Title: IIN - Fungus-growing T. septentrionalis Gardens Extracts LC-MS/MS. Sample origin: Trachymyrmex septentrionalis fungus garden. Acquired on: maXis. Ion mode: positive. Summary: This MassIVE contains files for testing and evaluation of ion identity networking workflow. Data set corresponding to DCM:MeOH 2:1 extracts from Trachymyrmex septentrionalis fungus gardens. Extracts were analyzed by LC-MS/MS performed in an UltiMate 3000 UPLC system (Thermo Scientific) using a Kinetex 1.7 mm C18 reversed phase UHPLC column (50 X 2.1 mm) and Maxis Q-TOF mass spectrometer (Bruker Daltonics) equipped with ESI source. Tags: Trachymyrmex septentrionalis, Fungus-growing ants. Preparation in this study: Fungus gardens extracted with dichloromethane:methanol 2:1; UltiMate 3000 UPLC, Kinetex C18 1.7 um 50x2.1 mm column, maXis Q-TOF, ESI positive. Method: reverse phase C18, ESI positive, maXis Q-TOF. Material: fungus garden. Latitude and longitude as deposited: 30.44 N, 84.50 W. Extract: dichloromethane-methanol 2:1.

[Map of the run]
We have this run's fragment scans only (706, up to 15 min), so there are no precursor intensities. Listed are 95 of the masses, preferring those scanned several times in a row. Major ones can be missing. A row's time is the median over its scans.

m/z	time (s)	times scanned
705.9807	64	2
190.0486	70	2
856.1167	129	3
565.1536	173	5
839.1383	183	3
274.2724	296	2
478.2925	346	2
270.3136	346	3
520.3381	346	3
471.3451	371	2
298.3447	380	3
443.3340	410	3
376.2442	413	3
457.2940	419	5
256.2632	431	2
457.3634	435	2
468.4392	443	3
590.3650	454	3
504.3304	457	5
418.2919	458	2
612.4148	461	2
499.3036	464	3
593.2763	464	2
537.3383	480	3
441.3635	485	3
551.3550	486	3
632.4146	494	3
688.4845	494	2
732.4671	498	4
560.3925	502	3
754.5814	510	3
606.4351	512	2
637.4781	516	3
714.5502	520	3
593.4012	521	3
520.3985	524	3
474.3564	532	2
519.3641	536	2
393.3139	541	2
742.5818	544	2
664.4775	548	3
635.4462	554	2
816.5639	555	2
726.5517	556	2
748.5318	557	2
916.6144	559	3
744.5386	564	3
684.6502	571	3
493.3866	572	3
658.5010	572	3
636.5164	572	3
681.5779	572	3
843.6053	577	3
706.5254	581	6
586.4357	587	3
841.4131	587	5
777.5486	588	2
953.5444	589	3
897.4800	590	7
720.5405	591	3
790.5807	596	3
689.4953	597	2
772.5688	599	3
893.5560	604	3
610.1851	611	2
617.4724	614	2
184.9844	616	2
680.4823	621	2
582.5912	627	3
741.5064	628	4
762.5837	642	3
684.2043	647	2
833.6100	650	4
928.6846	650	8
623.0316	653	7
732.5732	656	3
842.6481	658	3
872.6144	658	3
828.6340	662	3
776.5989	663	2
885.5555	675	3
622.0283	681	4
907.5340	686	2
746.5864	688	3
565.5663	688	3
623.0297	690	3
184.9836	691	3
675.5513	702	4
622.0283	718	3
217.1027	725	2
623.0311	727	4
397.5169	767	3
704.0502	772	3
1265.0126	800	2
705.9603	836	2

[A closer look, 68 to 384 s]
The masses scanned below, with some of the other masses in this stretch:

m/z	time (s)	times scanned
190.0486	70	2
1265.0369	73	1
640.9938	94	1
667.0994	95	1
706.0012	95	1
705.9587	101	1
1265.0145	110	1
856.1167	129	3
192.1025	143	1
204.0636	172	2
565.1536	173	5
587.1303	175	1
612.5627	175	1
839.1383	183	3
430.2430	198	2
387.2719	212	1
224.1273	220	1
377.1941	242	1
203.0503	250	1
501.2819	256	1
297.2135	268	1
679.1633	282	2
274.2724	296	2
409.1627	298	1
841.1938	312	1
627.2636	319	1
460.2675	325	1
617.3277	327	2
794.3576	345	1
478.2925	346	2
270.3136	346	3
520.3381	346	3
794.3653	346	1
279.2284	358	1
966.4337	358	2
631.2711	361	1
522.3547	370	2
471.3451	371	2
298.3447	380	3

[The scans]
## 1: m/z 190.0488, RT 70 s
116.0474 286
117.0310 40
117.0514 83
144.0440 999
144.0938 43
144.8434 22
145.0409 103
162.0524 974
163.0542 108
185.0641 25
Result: Precursor loses CH2O2 to 144.0440, C2H2O3 to 116.0474.

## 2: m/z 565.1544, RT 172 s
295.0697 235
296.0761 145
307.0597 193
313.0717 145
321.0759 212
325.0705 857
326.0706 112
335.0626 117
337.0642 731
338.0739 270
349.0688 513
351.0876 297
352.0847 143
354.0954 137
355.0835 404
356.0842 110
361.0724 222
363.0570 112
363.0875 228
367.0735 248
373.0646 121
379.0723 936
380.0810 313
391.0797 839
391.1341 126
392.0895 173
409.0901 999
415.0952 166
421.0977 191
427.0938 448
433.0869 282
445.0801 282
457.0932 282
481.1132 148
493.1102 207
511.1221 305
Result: Composition C26H29O14+; not identified further. Much of the strong signal is not assigned to this ion.

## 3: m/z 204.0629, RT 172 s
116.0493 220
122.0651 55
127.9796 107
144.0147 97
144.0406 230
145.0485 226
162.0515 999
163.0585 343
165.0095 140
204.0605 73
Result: Precursor loses C2H2O to 162.0515.

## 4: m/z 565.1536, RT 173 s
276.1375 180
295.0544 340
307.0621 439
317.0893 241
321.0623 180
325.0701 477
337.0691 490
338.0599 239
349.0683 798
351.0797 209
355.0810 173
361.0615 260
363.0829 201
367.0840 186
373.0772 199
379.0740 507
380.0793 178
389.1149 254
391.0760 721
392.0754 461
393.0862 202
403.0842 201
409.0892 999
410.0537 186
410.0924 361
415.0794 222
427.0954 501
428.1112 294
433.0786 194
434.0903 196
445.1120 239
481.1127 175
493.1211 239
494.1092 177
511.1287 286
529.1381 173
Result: Composition C26H29O14+; not identified further.

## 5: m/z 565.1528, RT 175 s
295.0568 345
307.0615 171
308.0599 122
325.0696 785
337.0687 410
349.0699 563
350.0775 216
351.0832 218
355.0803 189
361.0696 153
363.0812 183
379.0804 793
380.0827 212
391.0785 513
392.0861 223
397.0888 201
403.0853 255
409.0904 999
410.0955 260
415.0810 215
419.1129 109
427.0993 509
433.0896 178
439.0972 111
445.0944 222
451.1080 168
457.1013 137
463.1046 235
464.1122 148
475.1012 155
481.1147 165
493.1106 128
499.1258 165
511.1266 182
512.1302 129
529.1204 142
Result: Composition C26H29O14+; not identified further.
Fragment ions: 307.0615: C18H11O5+; 325.0696: C18H13O6+; 337.0687: C19H13O6+; 351.0832: C20H15O6+; 355.0803: C19H15O7+; 397.0888: C21H17O8+; 403.0853: C16H19O12+; 415.0810: C24H15O7+; 419.1129: C24H19O7+; 427.0993: C22H19O9+; 433.0896: C24H17O8+; 451.1080: C17H23O14+; 475.1012: C26H19O9+; 481.1147: C25H21O10+; 493.1106: C26H21O10+; 499.1258: C25H23O11+; 511.1266: C26H23O11+ (3 H2O lost)

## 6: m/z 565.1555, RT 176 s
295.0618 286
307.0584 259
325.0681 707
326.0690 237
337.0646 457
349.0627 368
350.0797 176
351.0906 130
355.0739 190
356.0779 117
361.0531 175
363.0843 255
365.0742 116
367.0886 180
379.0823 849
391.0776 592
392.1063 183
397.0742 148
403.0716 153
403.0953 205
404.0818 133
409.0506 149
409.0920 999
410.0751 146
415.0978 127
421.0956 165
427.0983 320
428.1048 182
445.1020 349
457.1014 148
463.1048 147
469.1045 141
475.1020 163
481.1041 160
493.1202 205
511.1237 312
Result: Composition C26H29O14+; not identified further. This scan alone may not settle the call.

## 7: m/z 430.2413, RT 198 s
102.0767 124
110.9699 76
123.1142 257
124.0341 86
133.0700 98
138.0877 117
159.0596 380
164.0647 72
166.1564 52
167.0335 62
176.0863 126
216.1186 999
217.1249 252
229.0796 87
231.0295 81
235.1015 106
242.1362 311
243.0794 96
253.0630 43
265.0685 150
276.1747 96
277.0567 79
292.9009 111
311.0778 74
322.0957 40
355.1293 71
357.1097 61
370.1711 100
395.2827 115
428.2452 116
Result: Composition C21H36NO8+; not identified further. This scan alone may not settle the call. Much of the strong signal is not assigned to this ion.

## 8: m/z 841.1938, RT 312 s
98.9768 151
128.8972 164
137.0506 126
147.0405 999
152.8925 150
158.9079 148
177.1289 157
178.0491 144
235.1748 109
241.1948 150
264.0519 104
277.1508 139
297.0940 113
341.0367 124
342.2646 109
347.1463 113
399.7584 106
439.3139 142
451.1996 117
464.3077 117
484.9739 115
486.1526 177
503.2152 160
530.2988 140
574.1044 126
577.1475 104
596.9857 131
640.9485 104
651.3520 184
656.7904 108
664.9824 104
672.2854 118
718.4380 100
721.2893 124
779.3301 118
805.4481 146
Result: Tentative composition C43H37O18+. This scan alone may not settle the call. Much of the strong signal is not assigned to this ion.

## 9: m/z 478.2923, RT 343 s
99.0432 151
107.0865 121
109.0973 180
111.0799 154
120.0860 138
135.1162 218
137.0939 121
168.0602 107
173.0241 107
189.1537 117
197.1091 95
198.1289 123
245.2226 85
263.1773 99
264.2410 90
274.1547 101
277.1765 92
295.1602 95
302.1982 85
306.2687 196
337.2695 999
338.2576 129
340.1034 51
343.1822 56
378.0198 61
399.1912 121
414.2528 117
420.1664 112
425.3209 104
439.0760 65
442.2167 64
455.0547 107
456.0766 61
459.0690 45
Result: Fragments are those of a lysophosphatidylethanolamine. Mass fits LPE 18:2, C23H44NO7P, as [M+H]+.
Fragment ions: 99.0432: C5H7O2+; 107.0865: C8H11+; 111.0799: C7H11O+; 135.1162: C10H15+; 198.1289: C14H16N+; 263.1773: C13H28O3P+; 274.1547: C13H25NO3P+

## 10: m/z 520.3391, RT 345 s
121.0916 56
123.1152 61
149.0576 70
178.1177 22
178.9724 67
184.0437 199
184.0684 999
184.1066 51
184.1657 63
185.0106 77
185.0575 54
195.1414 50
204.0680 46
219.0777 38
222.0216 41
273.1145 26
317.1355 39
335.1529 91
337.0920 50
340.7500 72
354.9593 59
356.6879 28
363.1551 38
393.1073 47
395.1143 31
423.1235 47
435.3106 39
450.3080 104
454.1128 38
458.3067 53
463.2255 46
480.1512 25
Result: Tentative composition C26H51NO7P+. Much of the strong signal is not assigned to this ion.

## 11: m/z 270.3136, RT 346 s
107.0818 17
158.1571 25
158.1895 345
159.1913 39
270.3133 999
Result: Composition C18H40N+; not identified further. Likely class: Organonitrogen compounds.
Fragment ions: 158.1895: C10H24N+; 270.3133: C18H40N+ (precursor)

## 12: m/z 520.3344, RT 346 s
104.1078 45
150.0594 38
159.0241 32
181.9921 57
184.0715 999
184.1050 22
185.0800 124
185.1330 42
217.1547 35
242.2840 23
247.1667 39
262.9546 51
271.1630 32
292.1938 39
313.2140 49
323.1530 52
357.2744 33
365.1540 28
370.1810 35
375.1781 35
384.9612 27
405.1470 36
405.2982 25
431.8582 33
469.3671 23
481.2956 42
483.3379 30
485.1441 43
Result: Composition C26H51NO7P+; not identified further. Likely class: Glycerophospholipids. This scan alone may not settle the call.
Fragment ions: 104.1078: C5H14NO+; 185.0800: C9H13O4+; 185.1330: C14H17+; 313.2140: C14H34O5P+

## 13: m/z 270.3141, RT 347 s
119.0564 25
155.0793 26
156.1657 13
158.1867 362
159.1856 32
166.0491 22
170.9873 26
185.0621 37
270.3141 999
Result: Tentative composition C18H40N+.

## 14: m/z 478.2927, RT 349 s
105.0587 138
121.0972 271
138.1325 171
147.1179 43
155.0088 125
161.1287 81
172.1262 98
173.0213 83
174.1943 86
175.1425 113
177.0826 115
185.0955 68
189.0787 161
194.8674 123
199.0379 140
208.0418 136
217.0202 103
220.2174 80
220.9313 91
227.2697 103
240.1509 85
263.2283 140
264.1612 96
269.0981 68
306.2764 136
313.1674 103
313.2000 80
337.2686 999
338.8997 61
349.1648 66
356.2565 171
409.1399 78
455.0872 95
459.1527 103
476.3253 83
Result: Composition C23H45NO7P+; not identified further. This scan alone may not settle the call.

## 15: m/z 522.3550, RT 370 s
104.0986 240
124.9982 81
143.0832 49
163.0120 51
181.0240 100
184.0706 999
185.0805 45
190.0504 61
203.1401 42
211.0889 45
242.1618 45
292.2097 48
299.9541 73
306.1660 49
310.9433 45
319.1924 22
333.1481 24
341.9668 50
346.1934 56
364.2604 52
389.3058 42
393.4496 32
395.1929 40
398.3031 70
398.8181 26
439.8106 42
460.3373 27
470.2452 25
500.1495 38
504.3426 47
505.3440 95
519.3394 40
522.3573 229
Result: Composition C26H53NO7P+; not identified further.

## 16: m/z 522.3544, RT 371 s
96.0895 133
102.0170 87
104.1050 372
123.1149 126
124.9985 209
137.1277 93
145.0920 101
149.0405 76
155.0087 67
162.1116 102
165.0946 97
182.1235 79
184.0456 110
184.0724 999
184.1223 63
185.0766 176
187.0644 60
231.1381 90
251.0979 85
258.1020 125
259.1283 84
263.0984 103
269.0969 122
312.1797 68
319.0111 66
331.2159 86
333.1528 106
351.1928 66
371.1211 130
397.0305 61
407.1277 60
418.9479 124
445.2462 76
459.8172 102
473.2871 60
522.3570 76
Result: Composition C26H53NO7P+; not identified further.

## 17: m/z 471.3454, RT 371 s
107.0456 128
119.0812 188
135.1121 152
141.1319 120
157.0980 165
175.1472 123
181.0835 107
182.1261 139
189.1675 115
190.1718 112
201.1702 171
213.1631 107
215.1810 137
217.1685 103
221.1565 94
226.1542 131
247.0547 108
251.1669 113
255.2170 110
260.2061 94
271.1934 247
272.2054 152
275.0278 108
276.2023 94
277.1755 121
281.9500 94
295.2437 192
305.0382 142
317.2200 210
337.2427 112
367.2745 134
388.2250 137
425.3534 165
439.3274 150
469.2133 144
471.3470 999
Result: Composition C30H47O4+; not identified further. This scan alone may not settle the call. Much of the strong signal is not assigned to this ion.

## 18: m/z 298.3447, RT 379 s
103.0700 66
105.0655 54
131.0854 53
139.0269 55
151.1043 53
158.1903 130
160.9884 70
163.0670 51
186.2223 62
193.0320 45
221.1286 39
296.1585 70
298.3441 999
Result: Composition C20H44N+; not identified further. This scan alone may not settle the call.

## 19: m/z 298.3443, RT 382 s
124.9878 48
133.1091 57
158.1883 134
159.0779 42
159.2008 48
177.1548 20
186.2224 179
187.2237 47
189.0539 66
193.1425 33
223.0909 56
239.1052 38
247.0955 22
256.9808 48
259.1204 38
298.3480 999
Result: Composition C20H44N+; not identified further. This scan alone may not settle the call.

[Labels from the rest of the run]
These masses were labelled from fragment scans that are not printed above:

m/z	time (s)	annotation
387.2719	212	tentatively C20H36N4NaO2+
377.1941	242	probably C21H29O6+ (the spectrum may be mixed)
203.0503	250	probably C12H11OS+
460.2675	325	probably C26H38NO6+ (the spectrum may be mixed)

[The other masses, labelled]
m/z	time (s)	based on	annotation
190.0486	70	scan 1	unknown
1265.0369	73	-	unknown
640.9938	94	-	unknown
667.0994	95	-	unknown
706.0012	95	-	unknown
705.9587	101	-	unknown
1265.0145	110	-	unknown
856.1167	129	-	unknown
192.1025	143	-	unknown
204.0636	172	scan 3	unknown
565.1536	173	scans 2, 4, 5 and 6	probably C26H29O14+ (the spectrum may be mixed)
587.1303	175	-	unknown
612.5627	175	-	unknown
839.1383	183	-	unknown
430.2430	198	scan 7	probably C21H36NO8+ (the spectrum may be mixed)
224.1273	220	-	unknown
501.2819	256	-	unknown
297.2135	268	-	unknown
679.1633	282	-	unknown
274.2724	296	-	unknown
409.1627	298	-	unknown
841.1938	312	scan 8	tentatively C43H37O18+ (the spectrum may be mixed)
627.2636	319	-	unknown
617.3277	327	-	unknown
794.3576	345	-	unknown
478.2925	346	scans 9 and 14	LPE 18:2, C23H44NO7P [M+H]+
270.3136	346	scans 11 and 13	C18H40N+
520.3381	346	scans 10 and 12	tentatively C26H51NO7P+ (the spectrum may be mixed)
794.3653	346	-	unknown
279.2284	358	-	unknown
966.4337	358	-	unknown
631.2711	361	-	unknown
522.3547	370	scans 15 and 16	probably C26H53NO7P+
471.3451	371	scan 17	probably C30H47O4+ (the spectrum may be mixed)
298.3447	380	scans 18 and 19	probably C20H44N+